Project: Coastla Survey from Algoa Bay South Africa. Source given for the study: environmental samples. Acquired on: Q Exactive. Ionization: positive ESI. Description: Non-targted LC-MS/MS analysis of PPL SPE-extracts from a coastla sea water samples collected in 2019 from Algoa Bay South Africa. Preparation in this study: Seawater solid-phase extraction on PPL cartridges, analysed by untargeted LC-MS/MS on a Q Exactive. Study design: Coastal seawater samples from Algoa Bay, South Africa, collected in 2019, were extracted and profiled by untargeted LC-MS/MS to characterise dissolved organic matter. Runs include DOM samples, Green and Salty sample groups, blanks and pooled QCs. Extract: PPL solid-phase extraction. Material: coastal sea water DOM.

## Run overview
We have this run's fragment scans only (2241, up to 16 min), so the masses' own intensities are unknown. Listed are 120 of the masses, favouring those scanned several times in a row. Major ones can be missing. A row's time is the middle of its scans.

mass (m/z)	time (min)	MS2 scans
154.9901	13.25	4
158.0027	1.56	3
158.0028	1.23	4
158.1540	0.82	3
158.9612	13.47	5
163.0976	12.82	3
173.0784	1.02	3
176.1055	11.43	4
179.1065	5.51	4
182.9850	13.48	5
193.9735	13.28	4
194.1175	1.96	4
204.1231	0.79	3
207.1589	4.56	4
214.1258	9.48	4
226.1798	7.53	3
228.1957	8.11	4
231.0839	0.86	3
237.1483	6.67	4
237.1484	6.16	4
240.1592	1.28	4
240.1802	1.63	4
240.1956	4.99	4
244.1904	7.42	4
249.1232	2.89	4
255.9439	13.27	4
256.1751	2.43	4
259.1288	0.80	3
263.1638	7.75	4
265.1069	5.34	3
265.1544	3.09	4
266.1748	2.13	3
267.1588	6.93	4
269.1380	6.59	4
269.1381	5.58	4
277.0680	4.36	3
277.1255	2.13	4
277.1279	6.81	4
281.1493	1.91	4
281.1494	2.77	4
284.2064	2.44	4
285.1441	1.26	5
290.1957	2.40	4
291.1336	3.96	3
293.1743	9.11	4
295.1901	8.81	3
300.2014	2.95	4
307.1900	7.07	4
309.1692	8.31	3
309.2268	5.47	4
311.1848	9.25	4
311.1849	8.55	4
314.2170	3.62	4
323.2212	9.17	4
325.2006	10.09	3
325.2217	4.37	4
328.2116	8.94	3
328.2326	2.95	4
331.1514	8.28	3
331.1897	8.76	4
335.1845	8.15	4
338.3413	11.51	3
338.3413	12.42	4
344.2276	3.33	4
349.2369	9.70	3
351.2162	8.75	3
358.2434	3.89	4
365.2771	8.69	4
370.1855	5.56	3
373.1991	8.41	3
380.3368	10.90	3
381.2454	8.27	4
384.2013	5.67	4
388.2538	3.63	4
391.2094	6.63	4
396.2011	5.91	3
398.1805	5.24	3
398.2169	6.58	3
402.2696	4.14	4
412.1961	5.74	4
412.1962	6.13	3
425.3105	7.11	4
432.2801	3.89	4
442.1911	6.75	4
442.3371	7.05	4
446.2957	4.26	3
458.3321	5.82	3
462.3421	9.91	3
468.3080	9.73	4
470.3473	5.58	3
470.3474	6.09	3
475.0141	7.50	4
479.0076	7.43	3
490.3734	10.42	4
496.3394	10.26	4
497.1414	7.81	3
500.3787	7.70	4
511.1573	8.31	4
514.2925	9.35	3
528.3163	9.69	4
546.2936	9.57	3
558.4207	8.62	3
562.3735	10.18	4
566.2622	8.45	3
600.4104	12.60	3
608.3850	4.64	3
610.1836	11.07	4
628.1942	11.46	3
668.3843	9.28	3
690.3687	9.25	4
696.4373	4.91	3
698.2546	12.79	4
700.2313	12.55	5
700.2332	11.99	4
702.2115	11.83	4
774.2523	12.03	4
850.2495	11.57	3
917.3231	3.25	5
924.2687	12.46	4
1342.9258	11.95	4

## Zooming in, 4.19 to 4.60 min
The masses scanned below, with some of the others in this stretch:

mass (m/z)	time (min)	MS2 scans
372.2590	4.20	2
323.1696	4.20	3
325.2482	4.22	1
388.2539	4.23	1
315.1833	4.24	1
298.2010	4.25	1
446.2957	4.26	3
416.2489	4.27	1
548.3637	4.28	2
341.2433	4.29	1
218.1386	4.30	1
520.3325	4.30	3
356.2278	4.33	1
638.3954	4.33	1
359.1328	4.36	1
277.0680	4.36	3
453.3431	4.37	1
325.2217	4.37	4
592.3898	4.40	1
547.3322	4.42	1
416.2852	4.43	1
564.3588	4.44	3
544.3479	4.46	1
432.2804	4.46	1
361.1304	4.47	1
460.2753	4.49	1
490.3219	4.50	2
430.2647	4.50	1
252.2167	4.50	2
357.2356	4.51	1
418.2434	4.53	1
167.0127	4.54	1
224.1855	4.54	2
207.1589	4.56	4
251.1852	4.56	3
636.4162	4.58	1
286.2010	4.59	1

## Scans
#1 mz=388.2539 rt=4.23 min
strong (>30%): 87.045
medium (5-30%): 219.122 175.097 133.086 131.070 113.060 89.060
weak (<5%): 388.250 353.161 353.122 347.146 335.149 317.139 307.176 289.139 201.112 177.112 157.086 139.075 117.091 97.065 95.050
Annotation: Tentatively Octaethylene glycol, OCCOCCOCCOCCOCCOCCOCCOCCO (C16H34O9, [M+NH4]+). Likely class: Organooxygen compounds.
Ranked candidates for C16H34O9 [M+NH4]+: Octaethylene glycol, OCCOCCOCCOCCOCCOCCOCCOCCO (0.66); something else (0.34)
Fragment ions: m/z 87.045 C4H7O2+; m/z 89.060 C4H9O2+; m/z 113.060 C6H9O2+; m/z 131.070 C6H11O3+; m/z 133.086 C6H13O3+; m/z 175.097 C8H15O4+; m/z 307.176 C14H27O7+

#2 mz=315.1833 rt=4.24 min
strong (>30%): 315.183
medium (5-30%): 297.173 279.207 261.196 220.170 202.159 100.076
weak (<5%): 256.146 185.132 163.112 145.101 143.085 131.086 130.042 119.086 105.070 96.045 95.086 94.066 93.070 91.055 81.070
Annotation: Losses from the precursor: H2O to 297.173, HCl to 279.207. Low-mass fragments fit 163.112 C11H15O+, 145.101 C11H13+, 143.085 C11H11+, 131.086 C10H11+, 119.086 C9H11+, 105.070 C8H9+, 100.076 C5H10NO+, 96.045 C5H6NO+, 95.086 C7H11+, 94.066 C6H8N+, 93.070 C7H9+, 91.055 C7H7+, 81.070 C6H9+. Commonly read as 91.055 (benzyl or tropylium), though other structures fit. Ranked ion formulas (unconfirmed): C16H28ClN2O2+ 0.12. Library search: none.

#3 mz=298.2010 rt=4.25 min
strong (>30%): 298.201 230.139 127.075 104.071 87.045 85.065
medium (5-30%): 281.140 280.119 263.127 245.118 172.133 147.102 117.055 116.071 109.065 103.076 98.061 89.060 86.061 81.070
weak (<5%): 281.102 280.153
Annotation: The ion is C16H28NO4+.
Fragment ions: m/z 81.070 C6H9+; m/z 85.065 C5H9O+; m/z 86.061 C4H8NO+; m/z 87.045 C4H7O2+; m/z 98.061 C5H8NO+; m/z 103.076 C5H11O2+; m/z 104.071 C4H10NO2+; m/z 109.065 C7H9O+; m/z 116.071 C5H10NO2+; m/z 117.055 C5H9O3+; m/z 127.075 C7H11O2+; m/z 147.102 C7H15O3+; m/z 172.133 C9H18NO2+; m/z 230.139 C11H20NO4+ (loss of C5H8); m/z 298.201 C16H28NO4+ precursor

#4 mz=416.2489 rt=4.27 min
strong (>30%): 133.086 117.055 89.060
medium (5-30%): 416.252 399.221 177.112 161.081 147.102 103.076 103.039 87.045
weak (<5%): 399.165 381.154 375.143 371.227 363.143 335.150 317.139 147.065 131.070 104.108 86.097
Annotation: [M+NH4]+ of C17H34O10; a weak lead is COC(=O)COCCOCCOCCOCCOCCOCCOCCO or something close to it.
Ranked candidates for C17H34O10 [M+NH4]+: COC(=O)COCCOCCOCCOCCOCCOCCOCCO (0.34); something else (0.66)
Fragment ions: m/z 87.045 C4H7O2+; m/z 89.060 C4H9O2+; m/z 103.039 C4H7O3+; m/z 103.076 C5H11O2+; m/z 117.055 C5H9O3+; m/z 133.086 C6H13O3+; m/z 147.102 C7H15O3+; m/z 161.081 C7H13O4+; m/z 177.112 C8H17O4+; m/z 416.252 C17H38NO10+ precursor

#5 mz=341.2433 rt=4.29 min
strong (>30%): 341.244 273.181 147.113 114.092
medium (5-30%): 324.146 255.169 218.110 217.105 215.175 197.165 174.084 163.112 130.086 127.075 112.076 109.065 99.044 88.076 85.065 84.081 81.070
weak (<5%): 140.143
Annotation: C18H33N2O4+; most likely C18H32N2O4 as [M+H]+. No structure assigned.
Fragment ions: m/z 81.070 C6H9+; m/z 84.081 C5H10N+; m/z 85.065 C5H9O+; m/z 88.076 C4H10NO+; m/z 99.044 C5H7O2+; m/z 109.065 C7H9O+; m/z 112.076 C6H10NO+; m/z 114.092 C6H12NO+; m/z 127.075 C7H11O2+; m/z 130.086 C6H12NO2+; m/z 140.143 C9H18N+; m/z 147.113 C6H15N2O2+; m/z 163.112 C11H15O+; m/z 197.165 C11H21N2O+; m/z 215.175 C11H23N2O2+; m/z 273.181 C13H25N2O4+ (loss of C5H8); m/z 341.244 C18H33N2O4+ precursor

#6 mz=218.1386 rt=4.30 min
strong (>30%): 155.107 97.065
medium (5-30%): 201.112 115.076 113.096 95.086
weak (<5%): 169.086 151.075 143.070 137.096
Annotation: The ion is C10H20NO4+.
Fragment ions: m/z 95.086 C7H11+; m/z 97.065 C6H9O+; m/z 113.096 C7H13O+; m/z 115.076 C6H11O2+; m/z 143.070 C7H11O3+ (loss of C3H9NO); m/z 155.107 C9H15O2+ (loss of CH5NO2); m/z 201.112 C10H17O4+ (loss of NH3)

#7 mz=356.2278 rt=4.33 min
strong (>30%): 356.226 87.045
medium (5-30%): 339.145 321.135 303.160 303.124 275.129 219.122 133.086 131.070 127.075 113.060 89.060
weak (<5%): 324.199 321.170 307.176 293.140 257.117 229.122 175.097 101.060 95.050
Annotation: C15H34NO8+; most likely C15H30O8 as [M+NH4]+. No structure assigned.
Fragment ions: m/z 87.045 C4H7O2+; m/z 89.060 C4H9O2+; m/z 113.060 C6H9O2+; m/z 127.075 C7H11O2+; m/z 131.070 C6H11O3+; m/z 133.086 C6H13O3+; m/z 175.097 C8H15O4+; m/z 356.226 C15H34NO8+ precursor

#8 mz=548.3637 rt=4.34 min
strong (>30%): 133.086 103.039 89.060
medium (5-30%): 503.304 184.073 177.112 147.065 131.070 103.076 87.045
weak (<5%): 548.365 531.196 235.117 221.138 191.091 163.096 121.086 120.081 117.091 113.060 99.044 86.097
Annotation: C24H54NO12+; most likely C24H50O12 as [M+NH4]+. No structure assigned. Likely class: Organooxygen compounds.
Fragment ions: m/z 87.045 C4H7O2+; m/z 89.060 C4H9O2+; m/z 103.039 C4H7O3+; m/z 103.076 C5H11O2+; m/z 113.060 C6H9O2+; m/z 131.070 C6H11O3+; m/z 133.086 C6H13O3+; m/z 147.065 C6H11O4+; m/z 177.112 C8H17O4+; m/z 235.117 C10H19O6+; m/z 548.365 C24H54NO12+ precursor

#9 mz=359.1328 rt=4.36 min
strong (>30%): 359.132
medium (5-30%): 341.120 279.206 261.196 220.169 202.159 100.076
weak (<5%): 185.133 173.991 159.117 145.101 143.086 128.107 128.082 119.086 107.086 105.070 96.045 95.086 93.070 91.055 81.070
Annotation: Low-mass fragments fit 159.117 C12H15+, 145.101 C11H13+, 143.086 C11H11+, 128.107 C7H14NO+, 119.086 C9H11+, 107.086 C8H11+, 105.070 C8H9+, 100.076 C5H10NO+, 96.045 C5H6NO+, 95.086 C7H11+, 93.070 C7H9+, 91.055 C7H7+, 81.070 C6H9+. Commonly read as 91.055 (benzyl or tropylium), though other structures fit. Formula: undetermined. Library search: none.

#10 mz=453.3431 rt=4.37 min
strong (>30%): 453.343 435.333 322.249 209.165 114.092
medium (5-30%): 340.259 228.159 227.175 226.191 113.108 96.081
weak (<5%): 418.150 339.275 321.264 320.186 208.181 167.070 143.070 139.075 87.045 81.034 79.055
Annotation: The ion is C24H45N4O4+. Likely class: Lactams.
Fragment ions: m/z 81.034 C5H5O+; m/z 96.081 C6H10N+; m/z 113.108 C6H13N2+; m/z 114.092 C6H12NO+; m/z 167.070 C9H11O3+; m/z 209.165 C12H21N2O+; m/z 226.191 C12H24N3O+; m/z 227.175 C12H23N2O2+; m/z 228.159 C12H22NO3+; m/z 322.249 C18H32N3O2+; m/z 339.275 C18H35N4O2+; m/z 340.259 C18H34N3O3+; m/z 435.333 C24H43N4O3+ (loss of H2O); m/z 453.343 C24H45N4O4+ precursor

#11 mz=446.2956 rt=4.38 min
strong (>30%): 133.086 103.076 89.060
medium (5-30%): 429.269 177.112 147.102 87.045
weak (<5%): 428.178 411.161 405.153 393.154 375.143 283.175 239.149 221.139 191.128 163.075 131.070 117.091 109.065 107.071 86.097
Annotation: C19H44NO10+; most likely C19H40O10 as [M+NH4]+. No structure assigned. Likely class: Organooxygen compounds.
Ranked candidates for C19H40O10 [M+NH4]+: nonaethylene glycol monomethyl ether, COCCOCCOCCOCCOCCOCCOCCOCCOCCO (0.50); something else (0.50)
Fragment ions: m/z 87.045 C4H7O2+; m/z 89.060 C4H9O2+; m/z 103.076 C5H11O2+; m/z 133.086 C6H13O3+; m/z 147.102 C7H15O3+; m/z 177.112 C8H17O4+; m/z 429.269 C19H41O10+ (loss of NH3)

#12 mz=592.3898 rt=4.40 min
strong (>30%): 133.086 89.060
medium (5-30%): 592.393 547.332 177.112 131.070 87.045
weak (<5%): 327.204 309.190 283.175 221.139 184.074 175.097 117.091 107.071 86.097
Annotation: [M+NH4]+ of C26H54O13; a weak lead is OCCOCCOCCOCCOCCOCCCCOCCOCCOCCOCCOCCOCCO or something close to it. Likely class: Organooxygen compounds.
Fragment ions: m/z 87.045 C4H7O2+; m/z 89.060 C4H9O2+; m/z 131.070 C6H11O3+; m/z 133.086 C6H13O3+; m/z 177.112 C8H17O4+; m/z 547.332 C24H51O13+ (loss of C2H7N); m/z 592.393 C26H58NO13+ precursor

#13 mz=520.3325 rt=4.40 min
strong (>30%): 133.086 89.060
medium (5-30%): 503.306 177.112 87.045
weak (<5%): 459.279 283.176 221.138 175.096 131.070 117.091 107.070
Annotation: Level 2: undecaethylene glycol | C22H46O12 | [M+NH4]+ | OCCOCCOCCOCCOCCOCCOCCOCCOCCOCCOCCO Isomers are not excluded. Class: Organic oxygen compounds / Organooxygen compounds.
Fragment ions: m/z 87.045 C4H7O2+; m/z 89.060 C4H9O2+ (piece *CCOCCO); m/z 131.070 C6H11O3+; m/z 133.086 C6H13O3+ (piece *CCOCCOCCO); m/z 175.096 C8H15O4+; m/z 177.112 C8H17O4+ (piece *CCOCCOCCOCCO); m/z 221.138 C10H21O5+ (piece *CCOCCOCCOCCOCCO); m/z 503.306 C22H47O12+ (loss of NH3)

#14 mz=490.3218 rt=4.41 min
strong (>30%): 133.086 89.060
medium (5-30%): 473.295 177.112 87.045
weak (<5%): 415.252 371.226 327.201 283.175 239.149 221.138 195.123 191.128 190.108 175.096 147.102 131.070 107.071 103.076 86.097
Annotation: Likely COCCOCCOCCOCCOCCOCCOCCOCCOCCOCCO (C21H44O11, [M+NH4]+). Likely class: Organooxygen compounds.
Ranked candidates for C21H44O11 [M+NH4]+: COCCOCCOCCOCCOCCOCCOCCOCCOCCOCCO (0.73); something else (0.27)
Fragment ions: m/z 87.045 C4H7O2+; m/z 89.060 C4H9O2+; m/z 131.070 C6H11O3+; m/z 133.086 C6H13O3+; m/z 177.112 C8H17O4+

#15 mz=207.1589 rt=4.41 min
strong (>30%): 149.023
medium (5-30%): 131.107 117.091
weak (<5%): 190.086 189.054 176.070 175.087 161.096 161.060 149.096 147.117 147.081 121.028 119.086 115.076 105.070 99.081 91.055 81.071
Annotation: C10H23O4+; most likely C10H22O4 as [M+H]+. No structure assigned. Much of the strong signal is not assigned to this ion.

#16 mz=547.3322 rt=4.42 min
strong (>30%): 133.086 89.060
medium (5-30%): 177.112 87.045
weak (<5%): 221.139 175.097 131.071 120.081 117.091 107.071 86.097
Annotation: Likely dodecaethylene glycol, OCCOCCOCCOCCOCCOCCOCCOCCOCCOCCOCCOCCO (C24H50O13, [M+H]+). Likely class: Organooxygen compounds.
Ranked candidates for C24H50O13 [M+H]+: dodecaethylene glycol, OCCOCCOCCOCCOCCOCCOCCOCCOCCOCCOCCOCCO (0.84); something else (0.16)
Fragment ions: m/z 87.045 C4H7O2+; m/z 89.060 C4H9O2+ (piece *CCOCCO); m/z 133.086 C6H13O3+ (piece *CCOCCOCCO); m/z 177.112 C8H17O4+ (piece *CCOCCOCCOCCO)

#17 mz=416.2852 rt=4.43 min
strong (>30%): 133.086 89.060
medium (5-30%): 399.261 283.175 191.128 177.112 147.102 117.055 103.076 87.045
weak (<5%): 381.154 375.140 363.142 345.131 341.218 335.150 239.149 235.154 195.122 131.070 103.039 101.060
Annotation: C18H42NO9+; most likely C18H38O9 as [M+NH4]+. No structure assigned. Likely class: Organooxygen compounds.
Ranked candidates for C18H38O9 [M+NH4]+: CC(O)COC(C)COCCOCCOCCOCCOCCOCCO (in silico) (0.13); COCCOCCOCCOCCOCCOCCOCCOCCCO (0.05); COCCOCCOCCOCCOCCOCCOCCOCCOC (0.05); CC(CO)OCC(C)OCCOCCOCCOCCOCCOCCO (in silico) (0.03); something else (0.74)
Fragment ions: m/z 87.045 C4H7O2+; m/z 89.060 C4H9O2+; m/z 103.076 C5H11O2+; m/z 117.055 C5H9O3+; m/z 133.086 C6H13O3+; m/z 147.102 C7H15O3+; m/z 177.112 C8H17O4+; m/z 191.128 C9H19O4+; m/z 283.175 C12H27O7+

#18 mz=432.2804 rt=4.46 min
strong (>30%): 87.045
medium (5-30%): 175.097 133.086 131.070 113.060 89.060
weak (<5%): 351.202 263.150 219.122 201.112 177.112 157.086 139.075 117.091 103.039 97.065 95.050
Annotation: Likely Nonaethylene glycol, OCCOCCOCCOCCOCCOCCOCCOCCOCCO (C18H38O10, [M+NH4]+). Likely class: Organooxygen compounds.
Ranked candidates for C18H38O10 [M+NH4]+: Nonaethylene glycol, OCCOCCOCCOCCOCCOCCOCCOCCOCCO (0.79); something else (0.21)
Fragment ions: m/z 87.045 C4H7O2+; m/z 89.060 C4H9O2+ (piece *CCOCCO); m/z 95.050 C6H7O+; m/z 113.060 C6H9O2+; m/z 131.070 C6H11O3+; m/z 133.086 C6H13O3+ (piece *CCOCCOCCO); m/z 175.097 C8H15O4+; m/z 351.202 C16H31O8+

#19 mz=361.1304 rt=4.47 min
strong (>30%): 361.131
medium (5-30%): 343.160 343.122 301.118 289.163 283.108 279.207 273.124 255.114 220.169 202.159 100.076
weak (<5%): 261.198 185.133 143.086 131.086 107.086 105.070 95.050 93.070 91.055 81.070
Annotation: Losses from the precursor: H2O to 343.122. Low-mass fragments fit 143.086 C11H11+, 131.086 C10H11+, 107.086 C8H11+, 105.070 C8H9+, 100.076 C5H10NO+, 95.050 C6H7O+, 93.070 C7H9+, 91.055 C7H7+, 81.070 C6H9+. Commonly read as 91.055 (benzyl or tropylium), though other structures fit. Formula: undetermined. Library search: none.

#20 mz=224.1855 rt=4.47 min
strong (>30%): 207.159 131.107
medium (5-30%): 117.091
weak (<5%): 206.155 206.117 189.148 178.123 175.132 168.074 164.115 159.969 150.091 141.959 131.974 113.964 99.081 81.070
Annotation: Comes out with scan 15, and the two masses fit one molecule, C10H22O4, as [M+H]+ there and [M+NH4]+ here. The ion is then C10H26NO4+.
Ranked candidates for C10H22O4 [M+NH4]+: COCC(C)OCC(C)OCC(C)O (0.08); 3-[3-(3-methoxypropoxy)propoxy]propan-1-ol, COCCCOCCCOCCCO (0.07); 1-[1-(2-methoxypropoxy)propan-2-yloxy]propan-2-ol, COC(C)COCC(C)OCC(C)O (0.07); 1-[2-(2-methoxypropoxy)propoxy]propan-2-ol, COC(C)COC(C)COCC(C)O (0.03); something else (0.75)
Fragment ions: m/z 117.091 C6H13O2+; m/z 131.107 C7H15O2+; m/z 189.148 C10H21O3+ (loss of H2O + NH3); m/z 207.159 C10H23O4+ (loss of NH3)

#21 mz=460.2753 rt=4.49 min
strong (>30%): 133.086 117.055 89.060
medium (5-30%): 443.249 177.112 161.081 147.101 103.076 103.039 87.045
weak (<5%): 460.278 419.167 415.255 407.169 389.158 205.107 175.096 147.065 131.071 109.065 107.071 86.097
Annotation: Likely COC(=O)COCCOCCOCCOCCOCCOCCOCCOCCO (C19H38O11, [M+NH4]+). Likely class: Carboxylic acids and derivatives.
Ranked candidates for C19H38O11 [M+NH4]+: COC(=O)COCCOCCOCCOCCOCCOCCOCCOCCO (0.72); O=C(O)CCOCCOCCOCCOCCOCCOCCOCCOCCO (0.05); something else (0.23)
Fragment ions: m/z 87.045 C4H7O2+; m/z 89.060 C4H9O2+ (piece *CCOCCO); m/z 103.039 C4H7O3+; m/z 103.076 C5H11O2+; m/z 117.055 C5H9O3+; m/z 133.086 C6H13O3+ (piece *CCOCCOCCO); m/z 147.101 C7H15O3+; m/z 161.081 C7H13O4+; m/z 177.112 C8H17O4+ (piece *CCOCCOCCOCCO); m/z 443.249 C19H39O11+ (loss of NH3); m/z 460.278 C19H42NO11+ precursor

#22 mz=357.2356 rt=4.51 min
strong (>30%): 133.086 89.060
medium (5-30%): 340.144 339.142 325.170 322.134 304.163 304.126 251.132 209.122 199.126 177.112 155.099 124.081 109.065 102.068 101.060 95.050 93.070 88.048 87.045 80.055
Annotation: Low-mass fragments fit 133.086 C6H13O3+, 109.065 C7H9O+, 101.060 C5H9O2+, 95.050 C6H7O+, 93.070 C7H9+, 89.060 C4H9O2+, 87.045 C4H7O2+. Commonly read as 133.086 (polyethylene glycol unit), 89.060 (polyethylene glycol unit), though other structures fit. Formula: undetermined. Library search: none.

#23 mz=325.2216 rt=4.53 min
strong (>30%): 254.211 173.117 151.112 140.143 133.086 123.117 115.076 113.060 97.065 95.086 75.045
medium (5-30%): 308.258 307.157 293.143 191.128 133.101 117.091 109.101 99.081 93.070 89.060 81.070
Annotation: Low-mass fragments fit 151.112 C10H15O+, 140.143 C9H18N+, 133.086 C6H13O3+, 123.117 C9H15+, 117.091 C6H13O2+, 115.076 C6H11O2+, 113.060 C6H9O2+, 109.101 C8H13+, 99.081 C6H11O+, 97.065 C6H9O+, 95.086 C7H11+, 93.070 C7H9+, 89.060 C4H9O2+, 81.070 C6H9+, 75.045 C3H7O2+. Commonly read as 133.086 (polyethylene glycol unit), 89.060 (polyethylene glycol unit), though other structures fit. Formula: undetermined. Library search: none.

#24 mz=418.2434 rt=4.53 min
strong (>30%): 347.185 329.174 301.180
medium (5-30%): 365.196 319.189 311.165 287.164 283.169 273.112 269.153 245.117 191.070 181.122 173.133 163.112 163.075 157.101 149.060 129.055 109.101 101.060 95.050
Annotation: Ion formula probably C20H36NO8+.
Fragment ions: m/z 95.050 C6H7O+; m/z 101.060 C5H9O2+; m/z 109.101 C8H13+; m/z 129.055 C6H9O3+; m/z 149.060 C9H9O2+; m/z 157.101 C12H13+; m/z 163.075 C10H11O2+; m/z 163.112 C11H15O+; m/z 173.133 C13H17+; m/z 181.122 C11H17O2+; m/z 191.070 C11H11O3+; m/z 287.164 C18H23O3+; m/z 301.180 C19H25O3+; m/z 329.174 C20H25O4+; m/z 347.185 C20H27O5+; m/z 365.196 C20H29O6+ (loss of 2 H2O + NH3)

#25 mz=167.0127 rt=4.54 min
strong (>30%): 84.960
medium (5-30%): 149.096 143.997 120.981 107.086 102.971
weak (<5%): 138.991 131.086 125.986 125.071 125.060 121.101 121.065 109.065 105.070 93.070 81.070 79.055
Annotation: Likely inorganic or metal-containing ion.

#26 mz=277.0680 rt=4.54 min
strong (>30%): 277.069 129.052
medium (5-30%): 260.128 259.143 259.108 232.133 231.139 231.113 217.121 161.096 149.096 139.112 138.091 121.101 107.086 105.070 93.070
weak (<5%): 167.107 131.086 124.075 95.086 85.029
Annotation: Ion formula probably C12H14NaO6+.
Fragment ions: m/z 85.029 C4H5O2+; m/z 93.070 C7H9+; m/z 95.086 C7H11+; m/z 105.070 C8H9+; m/z 107.086 C8H11+; m/z 121.101 C9H13+; m/z 129.052 C4H10NaO3+; m/z 131.086 C10H11+; m/z 149.096 C10H13O+; m/z 277.069 C12H14NaO6+ precursor

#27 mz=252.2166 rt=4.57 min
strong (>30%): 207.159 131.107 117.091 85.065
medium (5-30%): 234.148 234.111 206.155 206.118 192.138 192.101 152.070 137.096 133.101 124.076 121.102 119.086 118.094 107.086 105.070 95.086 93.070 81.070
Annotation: C12H30NO4+; most likely C12H26O4 as [M+NH4]+. No structure assigned. A better scan would help confirm this.
Fragment ions: m/z 81.070 C6H9+; m/z 85.065 C5H9O+; m/z 93.070 C7H9+; m/z 95.086 C7H11+; m/z 105.070 C8H9+; m/z 107.086 C8H11+; m/z 117.091 C6H13O2+; m/z 119.086 C9H11+; m/z 121.102 C9H13+; m/z 131.107 C7H15O2+; m/z 133.101 C10H13+; m/z 137.096 C9H13O+; m/z 207.159 C10H23O4+ (loss of C2H7N)

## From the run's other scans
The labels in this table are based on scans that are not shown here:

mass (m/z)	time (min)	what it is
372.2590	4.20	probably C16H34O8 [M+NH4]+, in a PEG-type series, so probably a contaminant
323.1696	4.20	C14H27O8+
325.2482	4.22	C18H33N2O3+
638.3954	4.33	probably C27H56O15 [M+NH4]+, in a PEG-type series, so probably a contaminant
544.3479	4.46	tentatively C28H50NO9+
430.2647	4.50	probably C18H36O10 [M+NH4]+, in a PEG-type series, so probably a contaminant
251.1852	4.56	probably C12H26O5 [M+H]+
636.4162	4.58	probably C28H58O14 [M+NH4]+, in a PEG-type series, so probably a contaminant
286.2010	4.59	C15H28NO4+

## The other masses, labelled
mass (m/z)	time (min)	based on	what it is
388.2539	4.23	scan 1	tentatively Octaethylene glycol, C16H34O9 [M+NH4]+, usually a lab contaminant
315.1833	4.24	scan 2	unknown
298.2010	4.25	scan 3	C16H28NO4+
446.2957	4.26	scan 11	probably C19H40O10 [M+NH4]+, in a PEG-type series, so probably a contaminant
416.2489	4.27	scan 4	tentatively COC(=O)COCCOCCOCCOCCOCCOCCOCCO or an isomer, C17H34O10 [M+NH4]+, usually a lab contaminant
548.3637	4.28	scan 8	probably C24H50O12 [M+NH4]+, in a PEG-type series, so probably a contaminant
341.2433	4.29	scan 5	probably C18H32N2O4 [M+H]+
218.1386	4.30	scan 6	C10H20NO4+
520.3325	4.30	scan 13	putatively undecaethylene glycol, C22H46O12 [M+NH4]+, usually a lab contaminant
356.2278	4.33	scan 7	probably C15H30O8 [M+NH4]+
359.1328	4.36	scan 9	unknown
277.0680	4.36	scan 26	tentatively C12H14NaO6+
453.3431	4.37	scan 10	C24H45N4O4+
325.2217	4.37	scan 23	unknown
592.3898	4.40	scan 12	tentatively OCCOCCOCCOCCOCCOCCCCOCCOCCOCCOCCOCCOCCO or an isomer, C26H54O13 [M+NH4]+, usually a lab contaminant
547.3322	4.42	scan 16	likely dodecaethylene glycol, C24H50O13 [M+H]+, usually a lab contaminant
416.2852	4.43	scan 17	probably C18H38O9 [M+NH4]+, in a PEG-type series, so probably a contaminant
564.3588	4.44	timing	probably [M+NH4]+ of the molecule that gives 547.3322 (likely dodecaethylene glycol), usually a lab contaminant
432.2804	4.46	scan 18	likely Nonaethylene glycol, C18H38O10 [M+NH4]+, usually a lab contaminant
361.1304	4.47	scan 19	unknown
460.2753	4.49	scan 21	likely COC(=O)COCCOCCOCCOCCOCCOCCOCCOCCO, C19H38O11 [M+NH4]+, usually a lab contaminant
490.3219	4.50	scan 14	likely COCCOCCOCCOCCOCCOCCOCCOCCOCCOCCO, C21H44O11 [M+NH4]+, usually a lab contaminant
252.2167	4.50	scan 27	probably C12H26O4 [M+NH4]+
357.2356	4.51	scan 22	unknown
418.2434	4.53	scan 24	tentatively C20H36NO8+
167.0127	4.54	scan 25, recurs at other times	probably an inorganic or metal-containing ion (perhaps background, or a peak's tail)
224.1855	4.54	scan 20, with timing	probably [M+NH4]+ of the molecule that gives 207.1589 (C10H22O4)
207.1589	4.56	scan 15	probably C10H22O4 [M+H]+ (the spectrum may be mixed)

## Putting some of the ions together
- At 4.42 min, 2 masses probably come from one molecule, likely dodecaethylene glycol (C24H50O13), usually a lab contaminant: 547.3322 [M+H]+ and 564.3588 [M+NH4]+.
- At 4.56 min, 2 masses probably come from one molecule, C10H22O4: 207.1589 [M+H]+ and 224.1855 [M+NH4]+.